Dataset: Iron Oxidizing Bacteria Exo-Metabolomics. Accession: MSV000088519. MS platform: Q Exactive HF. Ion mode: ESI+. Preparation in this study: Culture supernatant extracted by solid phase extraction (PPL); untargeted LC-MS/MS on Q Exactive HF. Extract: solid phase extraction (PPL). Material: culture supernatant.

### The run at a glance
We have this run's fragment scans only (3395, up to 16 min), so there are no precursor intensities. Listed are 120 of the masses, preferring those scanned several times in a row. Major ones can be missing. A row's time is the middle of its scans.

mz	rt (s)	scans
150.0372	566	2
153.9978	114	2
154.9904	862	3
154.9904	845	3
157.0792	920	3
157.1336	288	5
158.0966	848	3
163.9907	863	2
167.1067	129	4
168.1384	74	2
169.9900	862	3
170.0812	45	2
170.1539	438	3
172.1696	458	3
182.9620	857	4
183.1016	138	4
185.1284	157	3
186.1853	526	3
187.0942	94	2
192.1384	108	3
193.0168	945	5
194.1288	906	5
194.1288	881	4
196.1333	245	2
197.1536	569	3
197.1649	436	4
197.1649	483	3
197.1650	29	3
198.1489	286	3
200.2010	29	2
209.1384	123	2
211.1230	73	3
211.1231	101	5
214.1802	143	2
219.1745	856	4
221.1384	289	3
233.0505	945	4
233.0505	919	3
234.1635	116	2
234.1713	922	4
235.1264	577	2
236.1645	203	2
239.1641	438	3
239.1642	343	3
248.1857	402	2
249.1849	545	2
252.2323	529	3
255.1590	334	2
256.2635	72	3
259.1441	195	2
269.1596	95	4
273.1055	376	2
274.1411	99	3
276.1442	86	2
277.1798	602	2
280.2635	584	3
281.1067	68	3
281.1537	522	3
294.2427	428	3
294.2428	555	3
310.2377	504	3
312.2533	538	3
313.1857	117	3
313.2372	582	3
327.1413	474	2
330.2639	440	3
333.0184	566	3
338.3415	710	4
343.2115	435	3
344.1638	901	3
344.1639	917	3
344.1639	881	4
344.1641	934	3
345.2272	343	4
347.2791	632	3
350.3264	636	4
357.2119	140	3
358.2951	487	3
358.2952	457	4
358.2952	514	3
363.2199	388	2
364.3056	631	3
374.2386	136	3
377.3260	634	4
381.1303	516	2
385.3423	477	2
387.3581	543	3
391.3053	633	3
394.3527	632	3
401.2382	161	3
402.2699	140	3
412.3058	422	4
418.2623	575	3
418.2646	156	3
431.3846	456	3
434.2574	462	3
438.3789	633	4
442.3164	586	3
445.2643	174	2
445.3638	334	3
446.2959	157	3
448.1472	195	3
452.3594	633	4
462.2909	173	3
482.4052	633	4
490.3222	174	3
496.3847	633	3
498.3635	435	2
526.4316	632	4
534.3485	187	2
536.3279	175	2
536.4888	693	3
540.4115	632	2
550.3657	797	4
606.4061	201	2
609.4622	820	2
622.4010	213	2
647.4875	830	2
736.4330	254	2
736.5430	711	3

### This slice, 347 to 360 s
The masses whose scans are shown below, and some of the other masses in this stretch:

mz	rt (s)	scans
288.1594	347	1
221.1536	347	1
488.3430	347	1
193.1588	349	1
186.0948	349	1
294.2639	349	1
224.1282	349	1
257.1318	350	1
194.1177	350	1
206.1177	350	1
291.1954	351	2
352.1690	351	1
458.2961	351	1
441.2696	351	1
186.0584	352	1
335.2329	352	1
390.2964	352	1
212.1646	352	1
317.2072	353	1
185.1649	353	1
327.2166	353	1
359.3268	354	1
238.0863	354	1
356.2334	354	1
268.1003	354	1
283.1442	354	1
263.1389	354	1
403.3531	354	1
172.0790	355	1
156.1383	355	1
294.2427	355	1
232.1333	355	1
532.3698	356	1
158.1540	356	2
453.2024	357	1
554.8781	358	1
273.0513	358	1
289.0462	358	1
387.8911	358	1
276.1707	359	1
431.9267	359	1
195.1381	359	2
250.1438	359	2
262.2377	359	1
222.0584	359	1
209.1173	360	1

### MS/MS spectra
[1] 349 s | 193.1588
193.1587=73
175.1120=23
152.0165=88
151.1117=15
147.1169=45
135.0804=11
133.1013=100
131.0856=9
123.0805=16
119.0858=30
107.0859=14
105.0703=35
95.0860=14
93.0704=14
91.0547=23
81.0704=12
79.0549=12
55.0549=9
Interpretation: The ion is C13H21O+.
Fragment ions: 55.0549 C4H7+ | 79.0549 C6H7+ | 81.0704 C6H9+ | 91.0547 C7H7+ | 93.0704 C7H9+ | 95.0860 C7H11+ loss of C6H10O | 105.0703 C8H9+ loss of C5H12O | 107.0859 C8H11+ loss of C5H10O | 119.0858 C9H11+ loss of C4H10O | 123.0805 C8H11O+ loss of C5H10 | 131.0856 C10H11+ | 133.1013 C10H13+ loss of C3H8O | 135.0804 C9H11O+ loss of C4H10 | 147.1169 C11H15+ loss of C2H6O | 151.1117 C10H15O+ loss of C3H6 | 193.1587 C13H21O+ precursor

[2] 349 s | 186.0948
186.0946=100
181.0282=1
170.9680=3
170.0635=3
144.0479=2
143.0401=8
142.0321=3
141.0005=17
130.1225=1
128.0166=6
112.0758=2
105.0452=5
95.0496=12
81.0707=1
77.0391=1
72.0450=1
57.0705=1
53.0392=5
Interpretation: Tentative composition C9H16NOS+.
Fragment ions: 53.0392 C4H5+ | 57.0705 C4H9+ | 72.0450 C3H6NO+ | 77.0391 C6H5+ | 81.0707 C6H9+ | 95.0496 C6H7O+ loss of C3H9NS | 112.0758 C6H10NO+ loss of C3H6S | 128.0166 C5H6NOS+ loss of C4H10 | 142.0321 C6H8NOS+ loss of C3H8 | 144.0479 C6H10NOS+ loss of C3H6 | 170.0635 C8H12NOS+ loss of CH4 | 186.0946 C9H16NOS+ precursor

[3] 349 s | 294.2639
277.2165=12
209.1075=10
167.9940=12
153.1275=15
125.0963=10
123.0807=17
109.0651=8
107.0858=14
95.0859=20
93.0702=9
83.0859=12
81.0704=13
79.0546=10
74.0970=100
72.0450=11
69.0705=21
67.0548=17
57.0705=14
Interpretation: Tentative composition C15H36NO4+. The call may need more than this one scan.
Fragment ions: 57.0705 C4H9+ | 67.0548 C5H7+ | 69.0705 C5H9+ | 79.0546 C6H7+ | 81.0704 C6H9+ | 83.0859 C6H11+ | 93.0702 C7H9+ | 95.0859 C7H11+ | 107.0858 C8H11+ | 109.0651 C7H9O+ | 123.0807 C8H11O+ | 125.0963 C8H13O+ | 153.1275 C10H17O+

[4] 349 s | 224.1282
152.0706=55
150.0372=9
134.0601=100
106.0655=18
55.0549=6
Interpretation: The ion is C12H18NO3+. Class: Benzene and substituted derivatives.
Fragment ions: 55.0549 C4H7+ | 106.0655 C7H8N+ | 134.0601 C8H8NO+ loss of C4H10O2 | 152.0706 C8H10NO2+ loss of C4H8O

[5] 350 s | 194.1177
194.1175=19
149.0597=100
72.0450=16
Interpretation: C11H16NO2+; most likely C11H15NO2 as [M+H]+. No structure assigned.
Fragment ions: 72.0450 C3H6NO+ | 149.0597 C9H9O2+ loss of C2H7N | 194.1175 C11H16NO2+ precursor

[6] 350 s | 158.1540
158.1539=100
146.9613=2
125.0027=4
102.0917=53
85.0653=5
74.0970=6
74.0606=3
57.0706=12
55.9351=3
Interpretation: C9H20NO+; most likely C9H19NO as [M+H]+. No structure assigned.
Fragment ions: 57.0706 C4H9+ | 74.0606 C3H8NO+ loss of C6H12 | 74.0970 C4H12N+ loss of C5H8O | 85.0653 C5H9O+ loss of C4H11N | 102.0917 C5H12NO+ loss of C4H8 | 158.1539 C9H20NO+ precursor

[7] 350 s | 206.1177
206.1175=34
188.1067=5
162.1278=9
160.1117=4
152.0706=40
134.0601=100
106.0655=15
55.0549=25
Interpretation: C12H16NO2+; most likely C12H15NO2 as [M+H]+. No structure assigned.
Fragment ions: 55.0549 C4H7+ | 106.0655 C7H8N+ | 134.0601 C8H8NO+ loss of C4H8O | 152.0706 C8H10NO2+ loss of C4H6 | 160.1117 C11H14N+ loss of CH2O2 | 162.1278 C11H16N+ loss of CO2 | 188.1067 C12H14NO+ loss of H2O | 206.1175 C12H16NO2+ precursor

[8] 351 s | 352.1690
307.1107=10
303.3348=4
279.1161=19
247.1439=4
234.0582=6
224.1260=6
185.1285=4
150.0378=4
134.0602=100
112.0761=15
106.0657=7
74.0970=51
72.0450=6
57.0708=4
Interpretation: Candidate ion formulas, none certain: C17H26N3O3S+, score 0.74. Top candidate: [M+H]+ of C17H25N3O3S. If C17H26N3O3S+: peaks explained: 279.1161 C14H19N2O2S+, 247.1439 C14H19N2O2+, 234.0582 C12H12NO2S+, 185.1285 C9H17N2O2+, 150.0378 C8H8NS+, 134.0602 C8H8NO+, 112.0761 C6H10NO+, 106.0657 C7H8N+, 74.0970 C4H12N+, 72.0450 C3H6NO+, 57.0708 C4H9+. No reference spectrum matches.

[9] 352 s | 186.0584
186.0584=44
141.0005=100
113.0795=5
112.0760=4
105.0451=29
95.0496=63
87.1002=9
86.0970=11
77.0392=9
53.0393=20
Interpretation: C8H12NO2S+; most likely C8H11NO2S as [M+H]+. No structure assigned.
Possible structures for C8H11NO2S [M+H]+ (probability): 0.17 N,N-dimethylbenzenesulfonamide, CN(C)S(=O)(=O)c1ccccc1 | 0.04 N-ethylbenzenesulfonamide, CCNS(=O)(=O)c1ccccc1 | 0.79 other
Fragment ions: 53.0393 C4H5+ | 77.0392 C6H5+ | 86.0970 C5H12N+ loss of C3O2S | 95.0496 C6H7O+ loss of C2H5NOS | 112.0760 C6H10NO+ loss of C2H2OS | 141.0005 C6H5O2S+ loss of C2H7N | 186.0584 C8H12NO2S+ precursor

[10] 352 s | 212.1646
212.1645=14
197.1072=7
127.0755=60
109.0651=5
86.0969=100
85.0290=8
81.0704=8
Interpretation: The ion is C12H22NO2+.
Fragment ions: 81.0704 C6H9+ | 85.0290 C4H5O2+ | 86.0969 C5H12N+ | 109.0651 C7H9O+ | 127.0755 C7H11O2+ loss of C5H11N | 212.1645 C12H22NO2+ precursor

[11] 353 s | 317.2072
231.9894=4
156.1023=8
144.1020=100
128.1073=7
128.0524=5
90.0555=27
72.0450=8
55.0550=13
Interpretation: C15H29N2O5+; most likely C15H28N2O5 as [M+H]+. No structure assigned. Class: Carboxylic acids and derivatives.
Fragment ions: 55.0550 C4H7+ | 72.0450 C3H6NO+ | 90.0555 C3H8NO2+ | 128.1073 C7H14NO+ | 144.1020 C7H14NO2+ | 156.1023 C8H14NO2+

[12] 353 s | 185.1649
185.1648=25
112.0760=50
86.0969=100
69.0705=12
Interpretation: The ion is C10H21N2O+.
Fragment ions: 69.0705 C5H9+ | 86.0969 C5H12N+ loss of C5H9NO | 112.0760 C6H10NO+ loss of C4H11N | 185.1648 C10H21N2O+ precursor

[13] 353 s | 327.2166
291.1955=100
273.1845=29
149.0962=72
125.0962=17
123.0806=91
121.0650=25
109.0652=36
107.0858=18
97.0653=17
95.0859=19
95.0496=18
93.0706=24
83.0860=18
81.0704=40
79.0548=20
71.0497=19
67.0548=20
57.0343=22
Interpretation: C18H31O5+; most likely C18H30O5 as [M+H]+. No structure assigned.
Fragment ions: 57.0343 C3H5O+ | 67.0548 C5H7+ | 71.0497 C4H7O+ | 79.0548 C6H7+ | 81.0704 C6H9+ | 83.0860 C6H11+ | 93.0706 C7H9+ | 95.0496 C6H7O+ | 95.0859 C7H11+ | 97.0653 C6H9O+ | 107.0858 C8H11+ | 109.0652 C7H9O+ | 121.0650 C8H9O+ | 123.0806 C8H11O+ | 125.0962 C8H13O+ | 149.0962 C10H13O+ | 291.1955 C18H27O3+ loss of 2 H2O

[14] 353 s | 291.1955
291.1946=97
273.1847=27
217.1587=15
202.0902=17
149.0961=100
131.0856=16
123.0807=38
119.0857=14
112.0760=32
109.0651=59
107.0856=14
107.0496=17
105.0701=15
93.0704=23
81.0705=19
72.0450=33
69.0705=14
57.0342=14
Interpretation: Comes out with scan 13, and the two masses fit one molecule, C18H30O5, as [M+H]+ there and [M+H-2H2O]+ here. The ion is then C18H27O3+.
Fragment ions: 57.0342 C3H5O+ | 69.0705 C5H9+ | 81.0705 C6H9+ | 93.0704 C7H9+ | 105.0701 C8H9+ | 107.0496 C7H7O+ | 107.0856 C8H11+ | 109.0651 C7H9O+ | 119.0857 C9H11+ | 123.0807 C8H11O+ | 131.0856 C10H11+ | 149.0961 C10H13O+ | 217.1587 C15H21O+ loss of C3H6O2 | 273.1847 C18H25O2+ loss of H2O | 291.1946 C18H27O3+ precursor

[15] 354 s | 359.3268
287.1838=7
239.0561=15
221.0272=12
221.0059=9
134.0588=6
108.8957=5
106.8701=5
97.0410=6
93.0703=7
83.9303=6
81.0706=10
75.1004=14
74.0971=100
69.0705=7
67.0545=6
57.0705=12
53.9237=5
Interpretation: By mass alone: 93.0703 C7H9+, 81.0706 C6H9+, 74.0971 C4H12N+, 69.0705 C5H9+, 67.0545 C5H7+. Candidate ion formulas, none certain: C20H43N2O3+, score 0.36. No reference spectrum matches.

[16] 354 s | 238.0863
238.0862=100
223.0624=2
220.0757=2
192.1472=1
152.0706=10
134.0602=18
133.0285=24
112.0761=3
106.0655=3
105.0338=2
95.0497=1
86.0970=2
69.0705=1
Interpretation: The ion is C15H12NO2+.
Fragment ions: 95.0497 C6H7O+ | 105.0338 C7H5O+ | 106.0655 C7H8N+ | 133.0285 C8H5O2+ | 134.0602 C8H8NO+ | 220.0757 C15H10NO+ loss of H2O | 238.0862 C15H12NO2+ precursor

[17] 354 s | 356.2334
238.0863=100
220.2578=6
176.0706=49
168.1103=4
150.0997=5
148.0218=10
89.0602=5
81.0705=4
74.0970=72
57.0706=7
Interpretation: By mass alone: 89.0602 C4H9O2+, 74.0970 C4H12N+. Candidate ion formulas, none certain: C21H30N3O2+, score 0.33. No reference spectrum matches.

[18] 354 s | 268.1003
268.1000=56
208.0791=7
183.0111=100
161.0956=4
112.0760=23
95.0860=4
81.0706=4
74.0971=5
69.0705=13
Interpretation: C13H18NO3S+; most likely C13H17NO3S as [M+H]+. No structure assigned.
Fragment ions: 69.0705 C5H9+ | 74.0971 C4H12N+ | 81.0706 C6H9+ | 95.0860 C7H11+ | 112.0760 C6H10NO+ | 161.0956 C11H13O+ | 183.0111 C8H7O3S+ loss of C5H11N | 208.0791 C11H14NOS+ loss of C2H4O2 | 268.1000 C13H18NO3S+ precursor

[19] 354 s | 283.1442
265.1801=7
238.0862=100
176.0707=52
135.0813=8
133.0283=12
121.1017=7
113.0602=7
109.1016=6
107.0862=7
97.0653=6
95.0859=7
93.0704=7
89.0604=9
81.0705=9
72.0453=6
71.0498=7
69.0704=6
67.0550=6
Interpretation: C17H19N2O2+; most likely C17H18N2O2 as [M+H]+. No structure assigned.
Fragment ions: 67.0550 C5H7+ | 69.0704 C5H9+ | 71.0498 C4H7O+ | 72.0453 C3H6NO+ | 81.0705 C6H9+ | 93.0704 C7H9+ | 95.0859 C7H11+ | 97.0653 C6H9O+ | 107.0862 C8H11+ | 109.1016 C8H13+ | 113.0602 C6H9O2+ | 121.1017 C9H13+ | 133.0283 C8H5O2+ | 135.0813 C9H11O+ | 176.0707 C10H10NO2+ | 238.0862 C15H12NO2+ loss of C2H7N

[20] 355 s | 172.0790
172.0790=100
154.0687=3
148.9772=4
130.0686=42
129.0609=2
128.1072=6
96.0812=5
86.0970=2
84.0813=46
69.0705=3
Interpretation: The ion is C8H14NOS+.
Fragment ions: 69.0705 C5H9+ | 84.0813 C5H10N+ loss of C3H4OS | 86.0970 C5H12N+ loss of C3H2OS | 96.0812 C6H10N+ loss of C2H4OS | 128.1072 C7H14NO+ loss of CS | 130.0686 C6H12NS+ loss of C2H2O | 154.0687 C8H12NS+ loss of H2O | 172.0790 C8H14NOS+ precursor

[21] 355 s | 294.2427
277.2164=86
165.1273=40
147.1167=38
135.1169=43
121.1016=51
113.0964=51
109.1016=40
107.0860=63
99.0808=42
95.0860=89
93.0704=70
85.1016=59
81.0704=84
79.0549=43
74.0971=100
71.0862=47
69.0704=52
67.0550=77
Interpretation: The ion is C18H32NO2+.
Fragment ions: 67.0550 C5H7+ | 69.0704 C5H9+ | 71.0862 C5H11+ | 79.0549 C6H7+ | 81.0704 C6H9+ | 85.1016 C6H13+ | 93.0704 C7H9+ | 95.0860 C7H11+ | 99.0808 C6H11O+ | 107.0860 C8H11+ | 109.1016 C8H13+ | 113.0964 C7H13O+ | 121.1016 C9H13+ | 135.1169 C10H15+ | 147.1167 C11H15+ | 165.1273 C11H17O+ | 277.2164 C18H29O2+ loss of NH3

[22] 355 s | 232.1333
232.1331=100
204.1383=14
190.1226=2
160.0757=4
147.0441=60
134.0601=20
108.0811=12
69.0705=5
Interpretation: The ion is C14H18NO2+.
Fragment ions: 69.0705 C5H9+ | 108.0811 C7H10N+ | 134.0601 C8H8NO+ loss of C6H10O | 147.0441 C9H7O2+ loss of C5H11N | 160.0757 C10H10NO+ loss of C4H8O | 190.1226 C12H16NO+ loss of C2H2O | 204.1383 C13H18NO+ loss of CO | 232.1331 C14H18NO2+ precursor

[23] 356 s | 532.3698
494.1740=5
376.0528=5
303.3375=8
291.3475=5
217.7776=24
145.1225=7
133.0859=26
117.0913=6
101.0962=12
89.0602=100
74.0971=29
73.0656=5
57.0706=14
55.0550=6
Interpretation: The ion is C24H54NO11+.
Fragment ions: 55.0550 C4H7+ | 57.0706 C4H9+ | 73.0656 C4H9O+ | 89.0602 C4H9O2+ | 101.0962 C6H13O+ | 117.0913 C6H13O2+ | 133.0859 C6H13O3+ | 145.1225 C8H17O2+

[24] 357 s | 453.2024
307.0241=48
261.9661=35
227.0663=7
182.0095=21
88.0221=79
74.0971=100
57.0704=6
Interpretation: By mass alone: 74.0971 C4H12N+, 57.0704 C4H9+. No formula scored well. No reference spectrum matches.

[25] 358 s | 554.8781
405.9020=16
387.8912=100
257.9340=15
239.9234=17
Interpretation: Likely inorganic or metal-containing ion.

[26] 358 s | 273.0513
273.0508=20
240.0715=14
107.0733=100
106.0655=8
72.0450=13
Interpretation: C14H13N2S2+; most likely C14H12N2S2 as [M+H]+. No structure assigned.
Fragment ions: 106.0655 C7H8N+ | 107.0733 C7H9N+• | 240.0715 C14H12N2S+• | 273.0508 C14H13N2S2+ precursor

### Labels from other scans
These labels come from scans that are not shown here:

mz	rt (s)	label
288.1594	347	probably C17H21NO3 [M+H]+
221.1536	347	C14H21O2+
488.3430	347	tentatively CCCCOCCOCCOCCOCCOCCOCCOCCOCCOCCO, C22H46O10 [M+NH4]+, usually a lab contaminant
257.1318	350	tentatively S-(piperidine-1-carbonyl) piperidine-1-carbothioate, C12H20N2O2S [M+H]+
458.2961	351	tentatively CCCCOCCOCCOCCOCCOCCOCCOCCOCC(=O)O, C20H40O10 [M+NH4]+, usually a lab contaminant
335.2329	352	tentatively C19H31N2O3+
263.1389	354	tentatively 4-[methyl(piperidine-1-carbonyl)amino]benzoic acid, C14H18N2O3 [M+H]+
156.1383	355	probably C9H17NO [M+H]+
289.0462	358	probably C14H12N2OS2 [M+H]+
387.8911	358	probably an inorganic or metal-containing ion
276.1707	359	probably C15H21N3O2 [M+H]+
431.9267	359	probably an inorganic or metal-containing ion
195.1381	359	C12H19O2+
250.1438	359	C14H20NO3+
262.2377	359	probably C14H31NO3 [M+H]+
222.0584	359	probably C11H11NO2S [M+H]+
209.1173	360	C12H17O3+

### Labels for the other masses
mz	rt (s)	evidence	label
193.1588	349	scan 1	C13H21O+
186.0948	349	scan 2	tentatively C9H16NOS+
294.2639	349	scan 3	tentatively C15H36NO4+
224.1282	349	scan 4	C12H18NO3+
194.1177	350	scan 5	probably C11H15NO2 [M+H]+
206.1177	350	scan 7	probably C12H15NO2 [M+H]+
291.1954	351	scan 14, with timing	probably [M+H-2H2O]+ of the molecule that gives 327.2166 (C18H30O5)
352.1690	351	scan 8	unlabelled
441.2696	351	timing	probably [M+H]+ of the molecule that gives 458.2961 (tentatively CCCCOCCOCCOCCOCCOCCOCCOCCOCC(=O)O), usually a lab contaminant
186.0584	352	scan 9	probably C8H11NO2S [M+H]+
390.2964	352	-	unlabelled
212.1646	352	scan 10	C12H22NO2+
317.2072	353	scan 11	probably C15H28N2O5 [M+H]+
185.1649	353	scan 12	C10H21N2O+
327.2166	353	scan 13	probably C18H30O5 [M+H]+
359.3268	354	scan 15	unlabelled
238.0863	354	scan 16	C15H12NO2+
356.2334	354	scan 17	unlabelled
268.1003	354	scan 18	probably C13H17NO3S [M+H]+
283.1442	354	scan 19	probably C17H18N2O2 [M+H]+
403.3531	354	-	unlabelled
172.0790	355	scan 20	C8H14NOS+
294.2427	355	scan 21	C18H32NO2+
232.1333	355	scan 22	C14H18NO2+
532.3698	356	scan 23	C24H54NO11+
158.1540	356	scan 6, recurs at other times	probably C9H19NO [M+H]+ (perhaps background, or a peak's tail)
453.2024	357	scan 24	unlabelled
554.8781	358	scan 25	probably an inorganic or metal-containing ion
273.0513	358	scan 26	probably C14H12N2S2 [M+H]+

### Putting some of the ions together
- At 351 s, 2 masses probably come from one molecule, tentatively CCCCOCCOCCOCCOCCOCCOCCOCCOCC(=O)O (C20H40O10), usually a lab contaminant: 458.2961 [M+NH4]+ and 441.2696 [M+H]+.
- At 353 s, 2 masses probably come from one molecule, C18H30O5: 327.2166 [M+H]+ and 291.1954 [M+H-2H2O]+.